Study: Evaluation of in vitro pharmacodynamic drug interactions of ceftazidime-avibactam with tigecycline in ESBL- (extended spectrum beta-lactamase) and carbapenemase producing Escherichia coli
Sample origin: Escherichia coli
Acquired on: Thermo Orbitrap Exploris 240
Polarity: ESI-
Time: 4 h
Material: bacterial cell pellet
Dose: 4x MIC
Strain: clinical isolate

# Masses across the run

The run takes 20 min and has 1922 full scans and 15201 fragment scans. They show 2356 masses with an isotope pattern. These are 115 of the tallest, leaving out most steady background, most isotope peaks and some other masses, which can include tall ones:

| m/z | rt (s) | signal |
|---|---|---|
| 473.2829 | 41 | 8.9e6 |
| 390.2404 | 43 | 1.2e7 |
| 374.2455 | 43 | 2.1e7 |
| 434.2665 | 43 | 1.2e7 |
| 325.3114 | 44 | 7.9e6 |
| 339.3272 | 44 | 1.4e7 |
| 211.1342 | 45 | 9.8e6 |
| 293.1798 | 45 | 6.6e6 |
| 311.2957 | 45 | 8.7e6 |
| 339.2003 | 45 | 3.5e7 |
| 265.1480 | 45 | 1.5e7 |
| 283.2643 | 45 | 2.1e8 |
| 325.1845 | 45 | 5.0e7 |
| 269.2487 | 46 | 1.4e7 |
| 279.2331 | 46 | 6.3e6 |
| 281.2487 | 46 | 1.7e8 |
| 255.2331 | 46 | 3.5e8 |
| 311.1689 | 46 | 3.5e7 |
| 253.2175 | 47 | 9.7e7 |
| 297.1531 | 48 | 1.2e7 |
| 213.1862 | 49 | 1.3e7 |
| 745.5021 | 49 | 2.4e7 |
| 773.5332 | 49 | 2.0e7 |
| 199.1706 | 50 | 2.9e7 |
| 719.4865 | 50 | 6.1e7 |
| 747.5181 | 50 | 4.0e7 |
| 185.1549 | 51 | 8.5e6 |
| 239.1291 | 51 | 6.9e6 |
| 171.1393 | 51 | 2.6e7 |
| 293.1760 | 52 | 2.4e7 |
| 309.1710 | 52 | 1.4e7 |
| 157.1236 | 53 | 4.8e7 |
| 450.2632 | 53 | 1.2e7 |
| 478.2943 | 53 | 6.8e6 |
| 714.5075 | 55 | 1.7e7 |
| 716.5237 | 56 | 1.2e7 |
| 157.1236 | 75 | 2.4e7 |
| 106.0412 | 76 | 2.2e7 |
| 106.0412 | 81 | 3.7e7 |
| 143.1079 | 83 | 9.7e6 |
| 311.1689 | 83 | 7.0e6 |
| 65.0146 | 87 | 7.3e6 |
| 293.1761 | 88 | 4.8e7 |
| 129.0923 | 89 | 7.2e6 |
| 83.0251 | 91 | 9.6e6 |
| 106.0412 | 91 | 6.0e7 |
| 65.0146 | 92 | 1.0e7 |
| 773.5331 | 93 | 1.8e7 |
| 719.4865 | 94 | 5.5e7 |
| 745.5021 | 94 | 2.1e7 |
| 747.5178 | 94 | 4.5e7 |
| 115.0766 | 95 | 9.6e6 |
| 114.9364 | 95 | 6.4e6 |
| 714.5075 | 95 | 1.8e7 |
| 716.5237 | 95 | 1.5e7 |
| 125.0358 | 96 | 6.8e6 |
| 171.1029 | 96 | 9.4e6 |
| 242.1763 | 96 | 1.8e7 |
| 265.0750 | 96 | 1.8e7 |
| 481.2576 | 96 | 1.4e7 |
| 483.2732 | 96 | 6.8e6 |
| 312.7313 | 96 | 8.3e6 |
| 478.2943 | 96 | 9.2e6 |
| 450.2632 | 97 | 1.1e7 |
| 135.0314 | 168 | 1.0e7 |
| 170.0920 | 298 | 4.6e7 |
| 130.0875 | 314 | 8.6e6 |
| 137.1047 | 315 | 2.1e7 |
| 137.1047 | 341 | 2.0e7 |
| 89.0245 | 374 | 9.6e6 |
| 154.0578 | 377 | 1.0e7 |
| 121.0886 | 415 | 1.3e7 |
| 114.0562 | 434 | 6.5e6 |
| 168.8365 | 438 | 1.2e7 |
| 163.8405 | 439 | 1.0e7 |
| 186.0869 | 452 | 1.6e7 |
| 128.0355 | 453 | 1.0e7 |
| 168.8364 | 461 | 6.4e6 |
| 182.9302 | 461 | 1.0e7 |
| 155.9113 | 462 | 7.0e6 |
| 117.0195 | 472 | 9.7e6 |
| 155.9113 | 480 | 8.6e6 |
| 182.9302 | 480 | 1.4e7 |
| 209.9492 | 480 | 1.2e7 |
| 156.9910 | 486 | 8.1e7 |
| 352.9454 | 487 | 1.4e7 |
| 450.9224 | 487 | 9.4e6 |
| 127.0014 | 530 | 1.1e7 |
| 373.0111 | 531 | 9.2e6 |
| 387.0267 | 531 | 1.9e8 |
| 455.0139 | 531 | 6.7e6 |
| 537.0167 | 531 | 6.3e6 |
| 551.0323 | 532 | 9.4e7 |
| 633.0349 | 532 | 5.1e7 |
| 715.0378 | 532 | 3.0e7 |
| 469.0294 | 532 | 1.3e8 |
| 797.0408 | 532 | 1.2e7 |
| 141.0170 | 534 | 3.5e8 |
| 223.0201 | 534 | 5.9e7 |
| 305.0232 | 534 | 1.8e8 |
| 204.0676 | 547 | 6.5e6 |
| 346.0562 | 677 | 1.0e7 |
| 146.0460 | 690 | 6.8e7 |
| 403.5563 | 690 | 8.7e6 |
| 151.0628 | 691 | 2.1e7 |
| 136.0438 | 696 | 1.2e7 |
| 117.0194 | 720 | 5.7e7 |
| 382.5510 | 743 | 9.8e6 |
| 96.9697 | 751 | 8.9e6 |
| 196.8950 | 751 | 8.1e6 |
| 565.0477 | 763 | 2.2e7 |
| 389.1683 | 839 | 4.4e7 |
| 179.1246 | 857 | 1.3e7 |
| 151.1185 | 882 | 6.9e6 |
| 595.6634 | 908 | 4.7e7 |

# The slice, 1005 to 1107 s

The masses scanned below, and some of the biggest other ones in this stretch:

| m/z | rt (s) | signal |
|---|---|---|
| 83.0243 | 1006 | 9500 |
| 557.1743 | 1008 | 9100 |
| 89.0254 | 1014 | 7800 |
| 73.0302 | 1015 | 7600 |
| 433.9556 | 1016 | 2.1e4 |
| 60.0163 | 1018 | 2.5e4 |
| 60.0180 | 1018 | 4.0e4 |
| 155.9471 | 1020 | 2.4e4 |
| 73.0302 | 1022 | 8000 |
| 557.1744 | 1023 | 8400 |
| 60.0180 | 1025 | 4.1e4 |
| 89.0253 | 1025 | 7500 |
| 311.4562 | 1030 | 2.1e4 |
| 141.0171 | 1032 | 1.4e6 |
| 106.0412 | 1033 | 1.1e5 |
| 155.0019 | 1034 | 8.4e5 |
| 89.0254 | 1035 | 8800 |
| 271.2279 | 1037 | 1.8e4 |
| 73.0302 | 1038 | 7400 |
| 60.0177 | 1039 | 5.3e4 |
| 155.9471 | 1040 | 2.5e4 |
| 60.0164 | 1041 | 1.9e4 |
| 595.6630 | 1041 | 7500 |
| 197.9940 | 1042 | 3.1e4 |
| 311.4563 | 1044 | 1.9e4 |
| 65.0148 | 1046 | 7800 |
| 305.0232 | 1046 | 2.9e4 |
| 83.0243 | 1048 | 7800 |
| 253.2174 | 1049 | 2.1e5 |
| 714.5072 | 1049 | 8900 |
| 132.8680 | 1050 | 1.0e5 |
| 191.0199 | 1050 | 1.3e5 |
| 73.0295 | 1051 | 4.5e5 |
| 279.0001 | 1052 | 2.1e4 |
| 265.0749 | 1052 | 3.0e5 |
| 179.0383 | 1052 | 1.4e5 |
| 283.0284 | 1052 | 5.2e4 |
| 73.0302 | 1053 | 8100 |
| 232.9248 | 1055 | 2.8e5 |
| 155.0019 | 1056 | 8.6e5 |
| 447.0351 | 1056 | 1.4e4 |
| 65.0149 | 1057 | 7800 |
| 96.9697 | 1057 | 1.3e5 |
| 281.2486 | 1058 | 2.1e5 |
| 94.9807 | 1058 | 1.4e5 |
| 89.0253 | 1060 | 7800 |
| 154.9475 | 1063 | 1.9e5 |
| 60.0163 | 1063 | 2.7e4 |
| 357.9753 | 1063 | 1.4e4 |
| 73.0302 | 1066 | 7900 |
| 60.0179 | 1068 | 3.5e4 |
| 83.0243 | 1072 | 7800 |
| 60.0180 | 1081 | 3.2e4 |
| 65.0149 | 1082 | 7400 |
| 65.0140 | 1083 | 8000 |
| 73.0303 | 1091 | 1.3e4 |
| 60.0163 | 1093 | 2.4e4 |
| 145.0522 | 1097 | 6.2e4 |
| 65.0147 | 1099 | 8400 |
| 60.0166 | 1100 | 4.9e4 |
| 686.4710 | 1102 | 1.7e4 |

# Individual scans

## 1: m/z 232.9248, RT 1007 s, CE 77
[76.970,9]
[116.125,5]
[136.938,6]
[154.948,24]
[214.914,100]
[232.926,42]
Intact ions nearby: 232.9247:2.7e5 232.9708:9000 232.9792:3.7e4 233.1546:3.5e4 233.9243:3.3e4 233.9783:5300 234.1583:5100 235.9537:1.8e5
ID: Likely inorganic or metal-containing ion. Estimated probability 0.80.

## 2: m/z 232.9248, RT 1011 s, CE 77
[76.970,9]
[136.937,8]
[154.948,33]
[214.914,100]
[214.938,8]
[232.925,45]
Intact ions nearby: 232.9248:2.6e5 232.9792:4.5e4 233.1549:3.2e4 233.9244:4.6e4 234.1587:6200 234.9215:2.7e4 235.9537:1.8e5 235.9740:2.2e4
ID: Likely inorganic or metal-containing ion. Estimated probability 0.80.

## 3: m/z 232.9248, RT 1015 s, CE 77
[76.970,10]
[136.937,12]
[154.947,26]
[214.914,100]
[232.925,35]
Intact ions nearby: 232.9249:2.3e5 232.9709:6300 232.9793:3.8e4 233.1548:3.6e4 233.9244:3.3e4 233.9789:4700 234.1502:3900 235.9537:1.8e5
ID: Likely inorganic or metal-containing ion. Estimated probability 0.80.

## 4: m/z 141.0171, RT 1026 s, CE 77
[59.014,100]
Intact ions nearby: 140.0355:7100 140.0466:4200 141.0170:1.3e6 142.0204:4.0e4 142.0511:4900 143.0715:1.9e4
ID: Best ion formula, uncertain: C4H6NaO4-. This ion alone may not settle the call. Estimated probability 0.86.
Annotated peaks:
  59.014 C2H3O2- (C2H3NaO2 lost)

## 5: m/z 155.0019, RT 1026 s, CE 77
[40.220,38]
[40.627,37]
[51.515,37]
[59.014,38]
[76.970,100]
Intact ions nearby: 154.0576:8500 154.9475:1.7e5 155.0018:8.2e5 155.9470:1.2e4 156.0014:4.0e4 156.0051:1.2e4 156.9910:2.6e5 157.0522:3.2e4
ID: Best ion formula, uncertain: C3H7O5S-. Estimated probability 0.72.
Possible structures (probability):
  LLQ, O=S(=O)(O)CC(O)CO as [M-H]- 6%
  methyl hydroxymethanesulfinate, COS(=O)CO as [M+HCOO]- 4%
  1,2,3-trihydroxypropane-1-sulfinic acid, O=S(O)C(O)C(O)CO as [M-H]- 4%
  something else 86%
Annotated peaks:
  59.014 C2H3O2- (CH4O3S lost)
  76.970 CHO2S- (C2H6O3 lost)

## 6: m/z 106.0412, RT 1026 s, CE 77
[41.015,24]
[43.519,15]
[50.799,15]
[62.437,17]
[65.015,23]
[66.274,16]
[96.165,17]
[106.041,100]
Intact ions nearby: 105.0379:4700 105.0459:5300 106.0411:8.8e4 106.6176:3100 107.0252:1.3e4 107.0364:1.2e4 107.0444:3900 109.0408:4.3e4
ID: C5H4N3-; most likely C5H5N3 as [M-H]-. No structure assigned.

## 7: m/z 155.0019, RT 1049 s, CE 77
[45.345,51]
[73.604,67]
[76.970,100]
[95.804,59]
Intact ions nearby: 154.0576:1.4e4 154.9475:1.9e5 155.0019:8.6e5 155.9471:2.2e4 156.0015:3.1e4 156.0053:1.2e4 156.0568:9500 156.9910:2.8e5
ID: Best ion formula, uncertain: C3H7O5S-. This scan alone may not settle the call.

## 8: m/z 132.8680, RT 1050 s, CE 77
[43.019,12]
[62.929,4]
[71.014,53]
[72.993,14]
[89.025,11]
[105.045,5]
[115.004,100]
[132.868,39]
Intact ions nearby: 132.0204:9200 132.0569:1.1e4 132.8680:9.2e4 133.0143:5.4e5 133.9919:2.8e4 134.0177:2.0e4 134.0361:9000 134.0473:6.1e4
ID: No annotation. The spectrum may be mixed.

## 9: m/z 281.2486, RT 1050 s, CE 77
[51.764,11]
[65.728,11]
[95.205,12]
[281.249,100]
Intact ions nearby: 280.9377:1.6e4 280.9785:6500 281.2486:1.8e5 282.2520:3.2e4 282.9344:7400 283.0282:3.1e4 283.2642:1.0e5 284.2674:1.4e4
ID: Ion formula C18H33O2-; adduct and structure open. This scan alone may not settle the call.

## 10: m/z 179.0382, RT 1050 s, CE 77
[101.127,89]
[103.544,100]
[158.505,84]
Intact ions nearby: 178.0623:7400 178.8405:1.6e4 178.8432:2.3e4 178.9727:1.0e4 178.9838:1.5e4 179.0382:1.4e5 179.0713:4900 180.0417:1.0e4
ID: Best ion formula, uncertain: C6H11O4S-. This scan alone may not settle the call. Some main peaks are unassigned, so the spectrum may be mixed.

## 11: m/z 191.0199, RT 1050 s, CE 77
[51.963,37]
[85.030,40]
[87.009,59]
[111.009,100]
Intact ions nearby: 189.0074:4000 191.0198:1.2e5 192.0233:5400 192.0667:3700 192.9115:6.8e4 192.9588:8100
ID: Tentatively Citric acid, O=C(O)CC(O)(CC(=O)O)C(=O)O or a related isomer (C6H8O7, [M-H]-). Estimated probability 0.63.
Possible structures for C6H8O7 [M-H]- (probability):
  Citric acid, O=C(O)CC(O)(CC(=O)O)C(=O)O 48%
  2-(dioxiran-3-ylmethyl)-2-hydroxybutanedioic acid, O=C(O)CC(O)(CC1OO1)C(=O)O 11%
  something else 41%
Annotated peaks:
  85.030 C4H5O2-
  87.009 C3H3O3-
  111.009 C5H3O3- (CH4O4 lost)

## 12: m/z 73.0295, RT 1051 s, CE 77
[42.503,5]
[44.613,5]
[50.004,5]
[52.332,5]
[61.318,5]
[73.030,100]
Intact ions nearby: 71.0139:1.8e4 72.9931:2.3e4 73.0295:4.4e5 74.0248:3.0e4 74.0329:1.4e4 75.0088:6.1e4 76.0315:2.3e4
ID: Best ion formula, uncertain: C3H5O2-. This scan alone may not settle the call.

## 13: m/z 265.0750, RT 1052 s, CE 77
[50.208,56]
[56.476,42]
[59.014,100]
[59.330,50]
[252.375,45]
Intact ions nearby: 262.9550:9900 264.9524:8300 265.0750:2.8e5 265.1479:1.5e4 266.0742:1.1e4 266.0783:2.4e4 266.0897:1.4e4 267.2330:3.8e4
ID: Ion formula C10H17O6S-; adduct and structure open. This scan alone may not settle the call. Some main peaks are unassigned, so the spectrum may be mixed.

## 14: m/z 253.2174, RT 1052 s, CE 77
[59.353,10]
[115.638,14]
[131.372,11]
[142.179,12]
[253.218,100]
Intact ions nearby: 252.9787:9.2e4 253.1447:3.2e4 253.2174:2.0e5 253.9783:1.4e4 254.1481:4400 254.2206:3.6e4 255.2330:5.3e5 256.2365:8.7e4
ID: Ion formula C16H29O2-; adduct and structure open. This scan alone may not settle the call.

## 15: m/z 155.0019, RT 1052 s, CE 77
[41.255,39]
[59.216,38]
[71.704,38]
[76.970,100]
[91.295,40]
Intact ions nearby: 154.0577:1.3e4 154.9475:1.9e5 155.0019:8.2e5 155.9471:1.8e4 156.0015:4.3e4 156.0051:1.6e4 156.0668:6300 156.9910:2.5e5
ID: Ion formula C3H7O5S-; adduct and structure open. This scan alone may not settle the call.

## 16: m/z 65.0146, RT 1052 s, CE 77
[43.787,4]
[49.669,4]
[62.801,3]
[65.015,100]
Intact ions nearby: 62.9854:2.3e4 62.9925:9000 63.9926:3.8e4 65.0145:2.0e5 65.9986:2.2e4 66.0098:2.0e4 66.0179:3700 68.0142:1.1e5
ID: Best ion formula, uncertain: C3HN2-. This scan alone may not settle the call.

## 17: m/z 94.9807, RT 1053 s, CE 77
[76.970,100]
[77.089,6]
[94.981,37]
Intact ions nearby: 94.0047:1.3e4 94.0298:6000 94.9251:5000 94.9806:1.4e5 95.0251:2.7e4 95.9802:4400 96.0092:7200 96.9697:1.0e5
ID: Ion formula CH3O3S-; adduct and structure open. This scan alone may not settle the call. Estimated probability 0.93.
Possible structures for CH4O3S [M-H]- (probability):
  C=S(=O)(O)O 7%
  Methanesulfonic acid, CS(=O)(=O)O 4%
  something else 89%
Annotated peaks:
  76.970 CHO2S- (H2O lost)
  94.981 CH3O3S- precursor

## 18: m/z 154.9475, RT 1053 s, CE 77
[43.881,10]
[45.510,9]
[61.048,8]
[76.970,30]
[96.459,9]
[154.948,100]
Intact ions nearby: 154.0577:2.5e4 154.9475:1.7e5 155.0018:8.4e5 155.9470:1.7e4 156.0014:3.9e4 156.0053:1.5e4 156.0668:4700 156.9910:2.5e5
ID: Ion formula C2H3O4S2-; adduct and structure open. This scan alone may not settle the call. The spectrum may be mixed.

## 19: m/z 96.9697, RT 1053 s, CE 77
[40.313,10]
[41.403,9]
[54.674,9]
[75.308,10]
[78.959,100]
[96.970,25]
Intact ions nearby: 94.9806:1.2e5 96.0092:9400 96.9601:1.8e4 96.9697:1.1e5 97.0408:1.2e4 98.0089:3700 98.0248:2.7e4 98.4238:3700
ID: Best ion formula, uncertain: CH2ClO3-. This scan alone may not settle the call. Estimated probability 0.89.
Possible structures for CH3ClO3 [M-H]- (probability):
  chloromethanetriol, OC(O)(O)Cl 22%
  something else 78%
Annotated peaks:
  78.959 CClO2- (H2O lost)
  96.970 CH2ClO3- precursor

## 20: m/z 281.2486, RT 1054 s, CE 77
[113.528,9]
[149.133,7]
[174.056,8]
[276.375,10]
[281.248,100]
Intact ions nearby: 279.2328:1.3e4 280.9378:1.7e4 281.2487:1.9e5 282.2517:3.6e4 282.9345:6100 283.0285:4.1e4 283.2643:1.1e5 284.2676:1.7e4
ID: Ion formula C18H33O2-; adduct and structure open. This scan alone may not settle the call.

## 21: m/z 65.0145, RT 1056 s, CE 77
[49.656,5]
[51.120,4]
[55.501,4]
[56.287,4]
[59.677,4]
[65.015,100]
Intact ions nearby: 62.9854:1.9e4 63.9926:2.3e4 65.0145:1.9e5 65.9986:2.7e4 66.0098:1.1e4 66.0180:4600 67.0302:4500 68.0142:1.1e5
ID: Best ion formula, uncertain: C3HN2-. This scan alone may not settle the call.

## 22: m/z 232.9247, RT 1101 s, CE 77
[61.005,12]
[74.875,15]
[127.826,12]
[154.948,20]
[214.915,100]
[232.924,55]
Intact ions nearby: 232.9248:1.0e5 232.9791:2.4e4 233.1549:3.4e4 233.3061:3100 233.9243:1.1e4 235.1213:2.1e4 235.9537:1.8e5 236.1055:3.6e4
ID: Likely inorganic or metal-containing ion. Estimated probability 0.65.

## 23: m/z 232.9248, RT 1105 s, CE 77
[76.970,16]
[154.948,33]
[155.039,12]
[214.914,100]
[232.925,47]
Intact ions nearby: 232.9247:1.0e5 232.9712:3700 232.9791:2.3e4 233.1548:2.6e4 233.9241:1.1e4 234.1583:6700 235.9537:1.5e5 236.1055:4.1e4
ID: Likely inorganic or metal-containing ion. Estimated probability 0.80.

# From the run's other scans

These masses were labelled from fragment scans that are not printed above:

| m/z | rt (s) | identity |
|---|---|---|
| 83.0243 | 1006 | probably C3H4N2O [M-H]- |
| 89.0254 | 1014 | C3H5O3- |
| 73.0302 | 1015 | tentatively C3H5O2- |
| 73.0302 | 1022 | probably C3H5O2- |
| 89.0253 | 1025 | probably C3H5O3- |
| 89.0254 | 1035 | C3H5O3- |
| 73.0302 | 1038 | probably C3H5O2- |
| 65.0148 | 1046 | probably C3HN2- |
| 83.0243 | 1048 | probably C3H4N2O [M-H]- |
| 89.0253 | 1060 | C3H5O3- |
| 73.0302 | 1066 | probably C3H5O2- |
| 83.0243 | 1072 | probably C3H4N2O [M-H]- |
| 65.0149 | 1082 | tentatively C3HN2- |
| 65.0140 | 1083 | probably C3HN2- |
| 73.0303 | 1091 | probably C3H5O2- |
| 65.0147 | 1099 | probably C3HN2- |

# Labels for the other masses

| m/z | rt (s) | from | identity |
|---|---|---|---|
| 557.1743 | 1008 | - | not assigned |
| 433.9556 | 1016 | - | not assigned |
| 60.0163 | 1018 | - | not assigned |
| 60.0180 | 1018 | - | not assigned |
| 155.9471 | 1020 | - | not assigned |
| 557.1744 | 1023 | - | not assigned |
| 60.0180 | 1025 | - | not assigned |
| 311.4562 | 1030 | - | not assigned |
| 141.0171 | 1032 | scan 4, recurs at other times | tentatively C4H6NaO4- (perhaps background, or a peak's tail) |
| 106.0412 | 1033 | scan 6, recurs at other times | probably C5H5N3 [M-H]- (perhaps background, or a peak's tail) |
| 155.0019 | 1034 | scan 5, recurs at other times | tentatively C3H7O5S- (perhaps background, or a peak's tail) |
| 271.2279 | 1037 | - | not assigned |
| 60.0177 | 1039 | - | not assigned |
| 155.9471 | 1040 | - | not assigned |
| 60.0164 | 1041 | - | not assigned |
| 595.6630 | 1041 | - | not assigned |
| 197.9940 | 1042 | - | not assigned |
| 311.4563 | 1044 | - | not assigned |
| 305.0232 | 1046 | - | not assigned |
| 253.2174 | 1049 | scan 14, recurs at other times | probably C16H29O2- (perhaps background, or a peak's tail) |
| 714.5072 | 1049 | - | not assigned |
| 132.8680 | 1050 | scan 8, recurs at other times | not assigned (perhaps background, or a peak's tail) |
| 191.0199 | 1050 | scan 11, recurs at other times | tentatively Citric acid or an isomer, C6H8O7 [M-H]- (perhaps background, or a peak's tail) |
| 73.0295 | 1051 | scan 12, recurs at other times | tentatively C3H5O2- (perhaps background, or a peak's tail) |
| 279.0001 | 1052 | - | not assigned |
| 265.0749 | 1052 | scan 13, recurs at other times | probably C10H17O6S- (the spectrum may be mixed) (perhaps background, or a peak's tail) |
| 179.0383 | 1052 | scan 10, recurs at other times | tentatively C6H11O4S- (the spectrum may be mixed) (perhaps background, or a peak's tail) |
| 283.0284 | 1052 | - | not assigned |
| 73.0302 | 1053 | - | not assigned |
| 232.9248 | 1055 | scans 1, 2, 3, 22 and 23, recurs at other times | probably an inorganic or metal-containing ion (perhaps background, or a peak's tail) |
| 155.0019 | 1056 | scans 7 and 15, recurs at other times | tentatively C3H7O5S- (perhaps background, or a peak's tail) |
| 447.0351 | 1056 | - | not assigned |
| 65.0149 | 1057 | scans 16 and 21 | tentatively C3HN2- |
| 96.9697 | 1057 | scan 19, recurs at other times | tentatively CH2ClO3- (perhaps background, or a peak's tail) |
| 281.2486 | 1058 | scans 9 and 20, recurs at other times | probably C18H33O2- (perhaps background, or a peak's tail) |
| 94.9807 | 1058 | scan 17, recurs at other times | probably CH3O3S- (perhaps background, or a peak's tail) |
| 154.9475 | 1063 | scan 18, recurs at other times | probably C2H3O4S2- (the spectrum may be mixed) (perhaps background, or a peak's tail) |
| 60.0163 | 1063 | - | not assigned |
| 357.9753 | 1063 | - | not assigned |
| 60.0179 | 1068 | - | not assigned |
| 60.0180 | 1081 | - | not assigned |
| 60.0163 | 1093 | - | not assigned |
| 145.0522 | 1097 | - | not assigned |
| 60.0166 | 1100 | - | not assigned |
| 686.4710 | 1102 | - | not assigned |